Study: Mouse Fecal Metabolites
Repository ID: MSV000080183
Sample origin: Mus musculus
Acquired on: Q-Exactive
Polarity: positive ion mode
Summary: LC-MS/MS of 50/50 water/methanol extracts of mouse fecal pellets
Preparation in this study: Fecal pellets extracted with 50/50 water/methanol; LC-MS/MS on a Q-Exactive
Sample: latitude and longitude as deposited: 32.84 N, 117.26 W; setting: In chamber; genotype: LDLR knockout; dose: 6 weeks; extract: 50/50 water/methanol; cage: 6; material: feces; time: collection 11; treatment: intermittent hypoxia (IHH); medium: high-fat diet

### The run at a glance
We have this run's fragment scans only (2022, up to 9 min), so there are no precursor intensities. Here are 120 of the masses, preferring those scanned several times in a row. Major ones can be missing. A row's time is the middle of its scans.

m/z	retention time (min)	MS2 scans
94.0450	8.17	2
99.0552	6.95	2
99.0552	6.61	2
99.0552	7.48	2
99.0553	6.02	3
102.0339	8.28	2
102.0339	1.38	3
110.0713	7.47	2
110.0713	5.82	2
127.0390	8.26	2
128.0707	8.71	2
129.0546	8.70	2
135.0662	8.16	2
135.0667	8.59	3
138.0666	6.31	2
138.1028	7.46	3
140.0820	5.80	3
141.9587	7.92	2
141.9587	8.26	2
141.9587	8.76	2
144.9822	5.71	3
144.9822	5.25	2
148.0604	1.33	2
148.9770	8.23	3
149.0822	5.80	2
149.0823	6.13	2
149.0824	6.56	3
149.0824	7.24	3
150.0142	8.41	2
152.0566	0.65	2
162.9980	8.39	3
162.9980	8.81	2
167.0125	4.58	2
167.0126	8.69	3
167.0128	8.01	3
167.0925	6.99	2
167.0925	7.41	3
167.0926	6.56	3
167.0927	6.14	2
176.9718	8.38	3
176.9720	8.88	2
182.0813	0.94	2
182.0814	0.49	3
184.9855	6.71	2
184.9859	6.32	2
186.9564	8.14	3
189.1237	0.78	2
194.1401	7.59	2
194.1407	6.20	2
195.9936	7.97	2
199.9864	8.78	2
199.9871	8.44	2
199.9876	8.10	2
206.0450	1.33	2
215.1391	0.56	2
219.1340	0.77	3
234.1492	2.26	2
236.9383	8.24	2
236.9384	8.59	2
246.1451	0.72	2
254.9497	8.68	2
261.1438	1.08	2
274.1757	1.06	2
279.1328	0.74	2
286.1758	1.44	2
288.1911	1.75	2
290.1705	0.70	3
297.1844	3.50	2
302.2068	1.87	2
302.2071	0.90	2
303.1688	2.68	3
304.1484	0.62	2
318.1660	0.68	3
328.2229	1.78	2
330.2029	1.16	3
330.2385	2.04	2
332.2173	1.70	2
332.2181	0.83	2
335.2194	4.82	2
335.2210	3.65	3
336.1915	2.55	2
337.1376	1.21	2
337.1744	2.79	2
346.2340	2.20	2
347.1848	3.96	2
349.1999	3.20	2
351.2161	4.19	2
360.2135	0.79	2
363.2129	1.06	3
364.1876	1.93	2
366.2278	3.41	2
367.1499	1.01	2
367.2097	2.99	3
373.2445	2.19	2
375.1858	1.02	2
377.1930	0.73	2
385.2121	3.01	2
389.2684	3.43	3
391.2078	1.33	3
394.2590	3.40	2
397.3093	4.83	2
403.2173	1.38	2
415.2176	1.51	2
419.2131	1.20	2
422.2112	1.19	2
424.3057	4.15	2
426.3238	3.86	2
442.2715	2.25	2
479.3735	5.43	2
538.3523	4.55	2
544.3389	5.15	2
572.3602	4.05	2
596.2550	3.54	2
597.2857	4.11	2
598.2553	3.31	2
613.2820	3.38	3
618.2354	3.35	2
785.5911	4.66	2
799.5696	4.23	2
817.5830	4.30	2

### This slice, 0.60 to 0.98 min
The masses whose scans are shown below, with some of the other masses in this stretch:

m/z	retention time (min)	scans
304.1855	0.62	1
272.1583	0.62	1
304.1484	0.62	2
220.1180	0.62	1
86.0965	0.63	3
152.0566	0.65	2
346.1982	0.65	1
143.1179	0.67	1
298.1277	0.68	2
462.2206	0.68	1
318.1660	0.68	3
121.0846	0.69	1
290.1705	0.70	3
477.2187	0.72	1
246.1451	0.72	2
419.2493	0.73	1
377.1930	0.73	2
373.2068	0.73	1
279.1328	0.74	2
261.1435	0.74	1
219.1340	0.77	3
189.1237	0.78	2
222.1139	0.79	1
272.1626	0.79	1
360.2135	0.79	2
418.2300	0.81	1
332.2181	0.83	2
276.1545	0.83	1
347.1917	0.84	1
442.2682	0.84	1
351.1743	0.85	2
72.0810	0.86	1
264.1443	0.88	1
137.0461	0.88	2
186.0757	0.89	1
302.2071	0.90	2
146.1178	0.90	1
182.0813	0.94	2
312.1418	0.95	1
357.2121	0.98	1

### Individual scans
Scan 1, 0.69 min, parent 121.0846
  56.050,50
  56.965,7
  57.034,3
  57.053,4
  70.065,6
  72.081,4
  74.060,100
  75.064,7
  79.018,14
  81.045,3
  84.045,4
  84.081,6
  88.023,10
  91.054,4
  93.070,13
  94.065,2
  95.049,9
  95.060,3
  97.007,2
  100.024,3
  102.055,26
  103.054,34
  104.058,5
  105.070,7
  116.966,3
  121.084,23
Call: Best ion formula, uncertain: C8H10N+. The selected precursor is its M+1 isotope peak.

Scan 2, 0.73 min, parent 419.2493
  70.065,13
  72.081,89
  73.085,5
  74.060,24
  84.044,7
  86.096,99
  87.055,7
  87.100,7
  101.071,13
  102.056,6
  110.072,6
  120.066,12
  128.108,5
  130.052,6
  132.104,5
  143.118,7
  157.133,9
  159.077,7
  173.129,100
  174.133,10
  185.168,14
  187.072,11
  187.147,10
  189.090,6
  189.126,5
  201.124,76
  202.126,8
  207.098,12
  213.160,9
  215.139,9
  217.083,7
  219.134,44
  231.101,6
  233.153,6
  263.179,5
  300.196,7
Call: Best ion formula, uncertain: C18H35N4O7+. Confidence 0.69.
Peak formulas, by exact mass:
  233.153 C15H21O2+
  219.134 C9H19N2O4+
  217.083 C8H13N2O5+
  215.139 C10H19N2O3+
  213.160 C11H21N2O2+
  207.098 C7H15N2O5+
  201.124 C9H17N2O3+
  187.147 C14H19+
  187.072 C7H11N2O4+
  173.129 C8H17N2O2+
  159.077 C6H11N2O3+
  157.133 C8H17N2O+
  143.118 C7H15N2O+
  120.066 C4H10NO3+
  110.072 C5H8N3+
  102.056 C4H8NO2+
  101.071 C4H9N2O+
  87.055 C3H7N2O+
  86.096 C5H12N+
  84.044 C4H6NO+
  74.060 C3H8NO+
  72.081 C4H10N+
  70.065 C4H8N+

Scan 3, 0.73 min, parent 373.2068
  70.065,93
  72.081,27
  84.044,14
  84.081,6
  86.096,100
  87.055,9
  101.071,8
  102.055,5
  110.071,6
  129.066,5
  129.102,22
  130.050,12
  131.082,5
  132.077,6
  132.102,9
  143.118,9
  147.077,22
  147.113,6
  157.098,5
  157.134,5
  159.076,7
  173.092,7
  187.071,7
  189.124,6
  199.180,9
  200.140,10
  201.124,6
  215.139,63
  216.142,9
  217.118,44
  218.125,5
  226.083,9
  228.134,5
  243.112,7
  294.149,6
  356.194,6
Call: Likely formula C16H28N4O6 ([M+H]+, ion C16H29N4O6+). Confidence 0.92.
Peak formulas, by exact mass:
  243.112 C14H15N2O2+
  228.134 C10H18N3O3+ loss of C6H11NO3
  226.083 C9H12N3O4+ loss of C7H17NO2
  217.118 C9H17N2O4+ loss of C7H12N2O2
  215.139 C10H19N2O3+ loss of C6H10N2O3
  201.124 C9H17N2O3+ loss of C7H12N2O3
  200.140 C9H18N3O2+ loss of C7H11NO4
  199.180 C11H23N2O+ loss of C5H6N2O5
  189.124 C8H17N2O3+ loss of C8H12N2O3
  187.071 C7H11N2O4+ loss of C9H18N2O2
  173.092 C7H13N2O3+
  159.076 C6H11N2O3+
  157.134 C8H17N2O+
  157.098 C7H13N2O2+
  147.113 C6H15N2O2+
  147.077 C5H11N2O3+
  143.118 C7H15N2O+
  132.102 C6H14NO2+
  132.077 C4H10N3O2+
  131.082 C5H11N2O2+
  130.050 C5H8NO3+
  129.102 C6H13N2O+
  129.066 C5H9N2O2+
  110.071 C5H8N3+
  102.055 C4H8NO2+
  101.071 C4H9N2O+
  87.055 C3H7N2O+
  86.096 C5H12N+
  84.081 C5H10N+
  84.044 C4H6NO+
  72.081 C4H10N+
  70.065 C4H8N+

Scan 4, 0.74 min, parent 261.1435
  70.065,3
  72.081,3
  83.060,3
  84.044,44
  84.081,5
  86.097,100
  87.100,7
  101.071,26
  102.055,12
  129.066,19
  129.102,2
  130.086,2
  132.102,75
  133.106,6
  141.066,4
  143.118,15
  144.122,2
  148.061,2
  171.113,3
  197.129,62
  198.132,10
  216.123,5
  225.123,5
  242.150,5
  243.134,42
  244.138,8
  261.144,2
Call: Ion formula C11H21N2O5+; adduct and structure open. Confidence 1.00. Likely class: Carboxylic acids and derivatives.
Peak formulas, by exact mass:
  261.144 precursor
  243.134 C11H19N2O4+ loss of H2O
  225.123 C11H17N2O3+ loss of 2 H2O
  216.123 C10H18NO4+ loss of CH3NO
  197.129 C10H17N2O2+ loss of CH2O2 + H2O
  143.118 C7H15N2O+ loss of C4H6O4
  141.066 C6H9N2O2+ loss of C5H12O3
  132.102 C6H14NO2+ loss of C5H7NO3
  129.066 C5H9N2O2+ loss of C6H12O3
  102.055 C4H8NO2+ loss of C7H13NO3
  101.071 C4H9N2O+ loss of C7H12O4
  86.097 C5H12N+ loss of C6H9NO5
  84.081 C5H10N+ loss of C6H11NO5
  84.044 C4H6NO+ loss of C7H15NO4

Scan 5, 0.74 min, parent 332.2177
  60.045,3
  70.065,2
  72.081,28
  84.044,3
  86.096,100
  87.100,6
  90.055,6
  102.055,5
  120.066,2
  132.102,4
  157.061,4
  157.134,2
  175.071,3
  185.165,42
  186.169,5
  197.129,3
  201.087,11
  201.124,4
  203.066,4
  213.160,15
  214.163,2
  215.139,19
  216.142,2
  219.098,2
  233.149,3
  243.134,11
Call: Likely formula C15H29N3O5 ([M+H]+, ion C15H30N3O5+). Confidence 0.96.
Peak formulas, by exact mass:
  243.134 C11H19N2O4+ loss of C4H11NO
  215.139 C10H19N2O3+ loss of C5H11NO2
  213.160 C11H21N2O2+ loss of C4H9NO3
  201.087 C8H13N2O4+ loss of C7H17NO
  185.165 C10H21N2O+ loss of C5H9NO4
  157.061 C6H9N2O3+ loss of C9H21NO2
  132.102 C6H14NO2+
  102.055 C4H8NO2+
  90.055 C3H8NO2+
  86.096 C5H12N+
  72.081 C4H10N+
Candidates for C15H29N3O5 [M+H]+, with the chance of each:
  Leu-Val-Thr, CC(C)CC(N)C(=O)NC(C(=O)NC(C(=O)O)C(C)O)C(C)C: 9%
  Val-Leu-Thr, CC(C)CC(NC(=O)C(N)C(C)C)C(=O)NC(C(=O)O)C(C)O: 5%
  Ile-Val-Thr, CCC(C)C(N)C(=O)NC(C(=O)NC(C(=O)O)C(C)O)C(C)C: 4%
  not listed: 82%

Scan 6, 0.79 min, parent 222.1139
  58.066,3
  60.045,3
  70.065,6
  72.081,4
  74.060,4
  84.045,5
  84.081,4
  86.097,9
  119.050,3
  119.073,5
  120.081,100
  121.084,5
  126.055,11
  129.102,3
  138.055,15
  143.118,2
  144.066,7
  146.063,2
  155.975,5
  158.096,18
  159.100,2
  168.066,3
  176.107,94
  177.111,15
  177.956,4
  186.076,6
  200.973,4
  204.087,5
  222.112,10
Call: Likely formula C12H15NO3 ([M+H]+, ion C12H16NO3+). Confidence 0.87.
Peak formulas, by exact mass:
  222.112 precursor
  176.107 C11H14NO+ loss of CH2O2
  158.096 C11H12N+ loss of CH2O2 + H2O
  144.066 C6H10NO3+ loss of C6H6
  138.055 C7H8NO2+ loss of C5H8O
  126.055 C6H8NO2+ loss of C6H8O
  120.081 C8H10N+ loss of C4H6O3
  86.097 C5H12N+ loss of C7H4O3
  84.045 C4H6NO+ loss of C8H10O2
  70.065 C4H8N+ loss of C8H8O3

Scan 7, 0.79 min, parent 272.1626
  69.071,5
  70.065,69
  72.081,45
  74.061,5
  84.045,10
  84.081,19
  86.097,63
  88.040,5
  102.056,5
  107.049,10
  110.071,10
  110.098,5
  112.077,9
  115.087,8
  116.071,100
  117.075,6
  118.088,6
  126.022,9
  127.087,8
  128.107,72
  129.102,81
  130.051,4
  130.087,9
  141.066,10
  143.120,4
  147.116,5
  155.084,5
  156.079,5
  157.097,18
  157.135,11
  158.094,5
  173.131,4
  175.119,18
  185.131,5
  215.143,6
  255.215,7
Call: Likely formula C12H21N3O4 ([M+H]+, ion C12H22N3O4+). Confidence 0.96. Likely class: Carboxylic acids and derivatives.
Peak formulas, by exact mass:
  157.097 C7H13N2O2+ loss of C5H9NO2
  147.116 C11H15+ loss of CH7N3O4
  141.066 C6H9N2O2+ loss of C6H13NO2
  130.087 C6H12NO2+ loss of C6H10N2O2
  129.102 C6H13N2O+ loss of C6H9NO3
  128.107 C7H14NO+ loss of C5H8N2O3
  127.087 C6H11N2O+ loss of C6H11NO3
  116.071 C5H10NO2+ loss of C7H12N2O2
  115.087 C5H11N2O+ loss of C7H11NO3
  110.098 C7H12N+ loss of C5H10N2O4
  110.071 C5H8N3+ loss of C7H14O4
  107.049 C7H7O+ loss of C5H15N3O3
  102.056 C4H8NO2+ loss of C8H14N2O2
  88.040 C3H6NO2+ loss of C9H16N2O2
  86.097 C5H12N+ loss of C7H10N2O4
  84.081 C5H10N+ loss of C7H12N2O4
  84.045 C4H6NO+ loss of C8H16N2O3
  74.061 C3H8NO+ loss of C9H14N2O3
  72.081 C4H10N+
  70.065 C4H8N+
  69.071 C5H9+
Candidates for C12H21N3O4 [M+H]+, with the chance of each:
  Gly-Val-Pro, CC(C)C(NC(=O)CN)C(=O)N1CCCC1C(=O)O: 28%
  not listed: 72%

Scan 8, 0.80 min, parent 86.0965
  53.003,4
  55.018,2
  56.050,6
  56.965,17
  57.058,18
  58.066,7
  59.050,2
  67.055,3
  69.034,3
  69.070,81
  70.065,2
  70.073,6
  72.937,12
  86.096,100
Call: Ion formula C5H12N+; adduct and structure open. Possibly formed in the source. Confidence 1.00.
Peak formulas, by exact mass:
  86.096 precursor
  69.070 C5H9+ loss of NH3
  58.066 C3H8N+ loss of C2H4
  56.050 C3H6N+ loss of C2H6

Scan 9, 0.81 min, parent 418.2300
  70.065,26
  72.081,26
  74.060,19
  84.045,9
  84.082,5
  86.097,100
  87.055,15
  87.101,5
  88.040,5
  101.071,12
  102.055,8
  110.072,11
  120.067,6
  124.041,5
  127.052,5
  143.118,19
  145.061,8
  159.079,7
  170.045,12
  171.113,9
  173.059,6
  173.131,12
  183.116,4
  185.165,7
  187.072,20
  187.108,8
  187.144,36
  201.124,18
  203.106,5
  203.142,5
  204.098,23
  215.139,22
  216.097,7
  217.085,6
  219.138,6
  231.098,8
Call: Likely formula C17H31N5O7 ([M+H]+, ion C17H32N5O7+). Confidence 0.96. Likely class: Polypeptides.
Peak formulas, by exact mass:
  231.098 C9H15N2O5+ loss of C8H17N3O2
  219.138 C14H19O2+ loss of C3H13N5O5
  216.097 C8H14N3O4+
  215.139 C10H19N2O3+
  204.098 C7H14N3O4+
  203.142 C14H19O+
  203.106 C13H15O2+
  201.124 C9H17N2O3+
  187.144 C9H19N2O2+
  187.108 C8H15N2O3+
  187.072 C7H11N2O4+
  185.165 C10H21N2O+
  183.116 C14H15+
  173.131 C13H17+
  173.059 C11H9O2+
  171.113 C8H15N2O2+
  170.045 C7H8NO4+
  145.061 C5H9N2O3+
  143.118 C7H15N2O+
  110.072 C5H8N3+
  102.055 C4H8NO2+
  101.071 C4H9N2O+
  88.040 C3H6NO2+
  87.055 C3H7N2O+
  86.097 C5H12N+
  84.082 C5H10N+
  84.045 C4H6NO+
  74.060 C3H8NO+
  72.081 C4H10N+
  70.065 C4H8N+
Candidates for C17H31N5O7 [M+H]+, with the chance of each:
  CC(C)CC(NC(=O)C(N)C(C)O)C(=O)NC(CC(N)=O)C(=O)NC(C)C(=O)O (in silico): 10%
  CCC(C)C(NC(=O)C(N)C(C)O)C(=O)NC(CC(N)=O)C(=O)NC(C)C(=O)O (in silico): 4%
  not listed: 86%

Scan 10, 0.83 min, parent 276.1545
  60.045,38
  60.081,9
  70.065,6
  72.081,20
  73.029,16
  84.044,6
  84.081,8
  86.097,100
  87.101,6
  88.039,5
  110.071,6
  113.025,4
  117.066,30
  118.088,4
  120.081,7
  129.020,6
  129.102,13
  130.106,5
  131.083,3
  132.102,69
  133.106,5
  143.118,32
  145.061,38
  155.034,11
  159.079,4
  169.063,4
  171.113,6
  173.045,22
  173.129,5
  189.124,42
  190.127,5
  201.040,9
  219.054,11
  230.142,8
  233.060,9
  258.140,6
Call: Likely formula C11H21N3O5 ([M+H]+, ion C11H22N3O5+). Confidence 0.94. Likely class: Carboxylic acids and derivatives.
Peak formulas, by exact mass:
  189.124 C8H17N2O3+ loss of C3H5NO2
  173.129 C8H17N2O2+ loss of C3H5NO3
  173.045 C7H9O5+ loss of C4H13N3
  171.113 C8H15N2O2+ loss of C3H7NO3
  145.061 C5H9N2O3+ loss of C6H13NO2
  143.118 C7H15N2O+ loss of C4H7NO4
  132.102 C6H14NO2+ loss of C5H8N2O3
  129.102 C6H13N2O+ loss of C5H9NO4
  120.081 C8H10N+
  117.066 C4H9N2O2+ loss of C7H13NO3
  110.071 C5H8N3+ loss of C6H14O5
  88.039 C3H6NO2+ loss of C8H16N2O3
  86.097 C5H12N+ loss of C6H10N2O5
  84.081 C5H10N+ loss of C6H12N2O5
  84.044 C4H6NO+ loss of C7H16N2O4
  73.029 C3H5O2+
  72.081 C4H10N+
  70.065 C4H8N+
  60.081 C3H10N+
  60.045 C2H6NO+
Candidates for C11H21N3O5 [M+H]+, with the chance of each:
  Ser-Gly-Leu, CC(C)CC(NC(=O)CNC(=O)C(N)CO)C(=O)O: 20%
  Ser-Gly-Ile, CCC(C)C(NC(=O)CNC(=O)C(N)CO)C(=O)O: 9%
  not listed: 71%

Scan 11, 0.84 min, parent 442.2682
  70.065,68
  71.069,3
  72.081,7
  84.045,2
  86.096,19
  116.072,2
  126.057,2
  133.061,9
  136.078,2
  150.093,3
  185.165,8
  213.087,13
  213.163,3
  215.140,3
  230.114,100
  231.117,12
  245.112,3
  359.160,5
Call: Likely formula C20H35N5O6 ([M+H]+, ion C20H36N5O6+). Confidence 0.99.
Peak formulas, by exact mass:
  230.114 C9H16N3O4+
  213.087 C9H13N2O4+
  185.165 C10H21N2O+
  133.061 C4H9N2O3+
  86.096 C5H12N+
  72.081 C4H10N+
  70.065 C4H8N+
Candidates for C20H35N5O6 [M+H]+, with the chance of each:
  CC(C)CC(N)C(=O)NC(C(=O)N1CCCC1C(=O)NC(CC(N)=O)C(=O)O)C(C)C (in silico): 7%
  CCC(C)C(N)C(=O)NC(C(=O)N1CCCC1C(=O)NC(CC(N)=O)C(=O)O)C(C)C (in silico): 4%
  not listed: 89%

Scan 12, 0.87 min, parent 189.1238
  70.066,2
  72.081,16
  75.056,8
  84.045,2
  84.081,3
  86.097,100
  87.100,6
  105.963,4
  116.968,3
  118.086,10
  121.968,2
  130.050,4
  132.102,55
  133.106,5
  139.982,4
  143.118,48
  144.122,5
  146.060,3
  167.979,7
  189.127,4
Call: Ion formula C8H17N2O3+; adduct and structure open. Confidence 1.00. Likely class: Carboxylic acids and derivatives. Possibly formed in the source.
Peak formulas, by exact mass:
  143.118 C7H15N2O+ loss of CH2O2
  132.102 C6H14NO2+ loss of C2H3NO
  118.086 C5H12NO2+ loss of C3H5NO
  86.097 C5H12N+ loss of C3H5NO3
  75.056 C2H7N2O+ loss of C6H10O2
  72.081 C4H10N+ loss of C4H7NO3

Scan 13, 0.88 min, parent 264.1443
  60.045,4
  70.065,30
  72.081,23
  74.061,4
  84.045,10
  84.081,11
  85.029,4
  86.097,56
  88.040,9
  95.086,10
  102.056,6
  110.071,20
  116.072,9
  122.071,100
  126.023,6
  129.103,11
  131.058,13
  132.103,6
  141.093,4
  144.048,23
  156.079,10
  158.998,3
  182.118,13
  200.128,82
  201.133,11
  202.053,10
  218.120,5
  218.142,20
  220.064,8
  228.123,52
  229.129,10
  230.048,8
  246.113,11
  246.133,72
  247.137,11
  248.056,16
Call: Best ion formula, uncertain: C11H22NO6+. Confidence 0.89.
Peak formulas, by exact mass:
  246.133 C11H20NO5+ loss of H2O
  228.123 C11H18NO4+ loss of 2 H2O
  200.128 C10H18NO3+ loss of CH2O2 + H2O
  182.118 C10H16NO2+
  122.071 C8H10O+•
  102.056 C4H8NO2+ loss of C7H14O4
  95.086 C7H11+ loss of C4H11NO6
  88.040 C3H6NO2+ loss of C8H16O4
  86.097 C5H12N+ loss of C6H10O6
  84.081 C5H10N+ loss of C6H12O6
  84.045 C4H6NO+ loss of C7H16O5
  72.081 C4H10N+ loss of C7H12O6
  70.065 C4H8N+ loss of C7H14O6

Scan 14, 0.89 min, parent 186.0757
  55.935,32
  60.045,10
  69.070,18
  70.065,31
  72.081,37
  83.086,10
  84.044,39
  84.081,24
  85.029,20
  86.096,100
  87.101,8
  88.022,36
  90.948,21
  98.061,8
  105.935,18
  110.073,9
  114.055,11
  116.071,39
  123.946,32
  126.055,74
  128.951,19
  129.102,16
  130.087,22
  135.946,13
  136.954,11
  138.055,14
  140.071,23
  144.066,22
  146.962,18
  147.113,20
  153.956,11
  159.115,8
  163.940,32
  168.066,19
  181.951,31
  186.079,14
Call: Ion formula C8H12NO4+; adduct and structure open. Confidence 0.99.
Peak formulas, by exact mass:
  168.066 C8H10NO3+ loss of H2O
  144.066 C6H10NO3+ loss of C2H2O
  140.071 C7H10NO2+ loss of CH2O2
  138.055 C7H8NO2+ loss of CH4O2
  130.087 C6H12NO2+ loss of C2O2
  126.055 C6H8NO2+ loss of C2H4O2
  116.071 C5H10NO2+ loss of C3H2O2
  114.055 C5H8NO2+ loss of C3H4O2
  98.061 C5H8NO+ loss of C3H4O3
  86.096 C5H12N+ loss of C3O4
  85.029 C4H5O2+ loss of C4H7NO2
  84.081 C5H10N+ loss of C3H2O4
  84.044 C4H6NO+ loss of C4H6O3
  83.086 C6H11+ loss of C2HNO4
  72.081 C4H10N+ loss of C4H2O4
  70.065 C4H8N+ loss of C4H4O4
  69.070 C5H9+ loss of C3H3NO4
  60.045 C2H6NO+ loss of C6H6O3

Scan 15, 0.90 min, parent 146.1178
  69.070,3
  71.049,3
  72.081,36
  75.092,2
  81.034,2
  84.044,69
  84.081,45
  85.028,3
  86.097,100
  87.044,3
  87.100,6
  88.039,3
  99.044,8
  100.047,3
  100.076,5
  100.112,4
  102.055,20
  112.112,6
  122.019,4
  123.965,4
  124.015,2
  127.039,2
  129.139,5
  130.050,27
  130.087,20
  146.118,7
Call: Ion formula C7H16NO2+; adduct and structure open. Confidence 1.00. Likely class: Carboxylic acids and derivatives.
Peak formulas, by exact mass:
  146.118 precursor
  130.087 C6H12NO2+ loss of CH4
  102.055 C4H8NO2+ loss of C3H8
  100.076 C5H10NO+ loss of C2H6O
  86.097 C5H12N+ loss of C2H4O2
  84.081 C5H10N+ loss of C2H6O2
  84.044 C4H6NO+
  72.081 C4H10N+ loss of C3H6O2

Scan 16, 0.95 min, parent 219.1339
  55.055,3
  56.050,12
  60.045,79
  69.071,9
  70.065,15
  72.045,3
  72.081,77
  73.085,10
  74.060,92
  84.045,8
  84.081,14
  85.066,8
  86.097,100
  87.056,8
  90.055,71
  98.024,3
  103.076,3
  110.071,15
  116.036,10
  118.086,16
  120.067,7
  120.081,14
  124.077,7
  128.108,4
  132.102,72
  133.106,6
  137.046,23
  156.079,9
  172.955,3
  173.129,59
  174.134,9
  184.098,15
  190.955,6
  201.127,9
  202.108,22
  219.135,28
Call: Likely formula C9H18N2O4 ([M+H]+, ion C9H19N2O4+). Confidence 0.99. Likely class: Carboxylic acids and derivatives.
Peak formulas, by exact mass:
  219.135 precursor
  202.108 C9H16NO4+ loss of NH3
  184.098 C9H14NO3+ loss of H2O + NH3
  173.129 C8H17N2O2+ loss of CH2O2
  137.046 C7H7NO2+•
  132.102 C6H14NO2+ loss of C3H5NO2
  120.081 C8H10N+
  118.086 C5H12NO2+ loss of C4H7NO2
  90.055 C3H8NO2+ loss of C6H11NO2
  87.056 C3H7N2O+ loss of C6H12O3
  86.097 C5H12N+ loss of C4H7NO4
  85.066 C5H9O+ loss of C4H10N2O3
  84.081 C5H10N+ loss of C4H9NO4
  84.045 C4H6NO+ loss of C5H13NO3
  74.060 C3H8NO+ loss of C6H11NO3
  72.081 C4H10N+ loss of C5H9NO4
  70.065 C4H8N+ loss of C5H11NO4
  69.071 C5H9+ loss of C4H10N2O4
  60.045 C2H6NO+ loss of C7H13NO3
  56.050 C3H6N+ loss of C6H13NO4
Candidates for C9H18N2O4 [M+H]+, with the chance of each:
  Ser-Ile, CCC(C)C(NC(=O)C(N)CO)C(=O)O: 8%
  Serylleucine, CC(C)CC(NC(=O)C(N)CO)C(=O)O: 5%
  not listed: 87%

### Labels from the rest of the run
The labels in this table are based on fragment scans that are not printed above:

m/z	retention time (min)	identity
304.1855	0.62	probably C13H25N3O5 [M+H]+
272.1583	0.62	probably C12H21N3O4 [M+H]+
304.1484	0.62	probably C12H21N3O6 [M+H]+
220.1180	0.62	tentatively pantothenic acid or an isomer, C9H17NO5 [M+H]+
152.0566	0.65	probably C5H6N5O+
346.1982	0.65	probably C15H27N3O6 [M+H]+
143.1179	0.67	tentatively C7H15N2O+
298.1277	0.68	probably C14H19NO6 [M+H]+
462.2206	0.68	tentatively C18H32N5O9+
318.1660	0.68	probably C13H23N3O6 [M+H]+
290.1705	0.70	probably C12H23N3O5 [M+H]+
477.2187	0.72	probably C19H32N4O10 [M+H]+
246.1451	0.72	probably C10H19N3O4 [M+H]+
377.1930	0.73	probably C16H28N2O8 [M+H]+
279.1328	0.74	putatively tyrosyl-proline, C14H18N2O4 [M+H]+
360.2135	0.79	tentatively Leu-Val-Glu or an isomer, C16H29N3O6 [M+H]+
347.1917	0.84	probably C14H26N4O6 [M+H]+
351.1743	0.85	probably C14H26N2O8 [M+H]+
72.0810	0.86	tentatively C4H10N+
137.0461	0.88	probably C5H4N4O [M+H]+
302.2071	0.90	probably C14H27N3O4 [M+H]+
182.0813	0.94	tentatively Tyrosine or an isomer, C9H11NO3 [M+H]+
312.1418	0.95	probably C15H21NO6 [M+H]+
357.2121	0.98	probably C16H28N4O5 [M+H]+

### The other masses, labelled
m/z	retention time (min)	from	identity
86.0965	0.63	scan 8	C5H12N+
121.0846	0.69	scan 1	perhaps an isotope peak of C8H10N+
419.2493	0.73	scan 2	tentatively C18H35N4O7+
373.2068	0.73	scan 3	probably C16H28N4O6 [M+H]+
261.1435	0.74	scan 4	C11H21N2O5+
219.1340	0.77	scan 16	probably C9H18N2O4 [M+H]+
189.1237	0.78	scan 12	C8H17N2O3+
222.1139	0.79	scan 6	probably C12H15NO3 [M+H]+
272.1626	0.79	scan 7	probably C12H21N3O4 [M+H]+
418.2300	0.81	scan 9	probably C17H31N5O7 [M+H]+
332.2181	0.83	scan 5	probably C15H29N3O5 [M+H]+
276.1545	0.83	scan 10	probably C11H21N3O5 [M+H]+
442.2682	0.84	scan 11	probably C20H35N5O6 [M+H]+
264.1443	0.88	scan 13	tentatively C11H22NO6+
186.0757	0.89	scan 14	C8H12NO4+
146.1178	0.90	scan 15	C7H16NO2+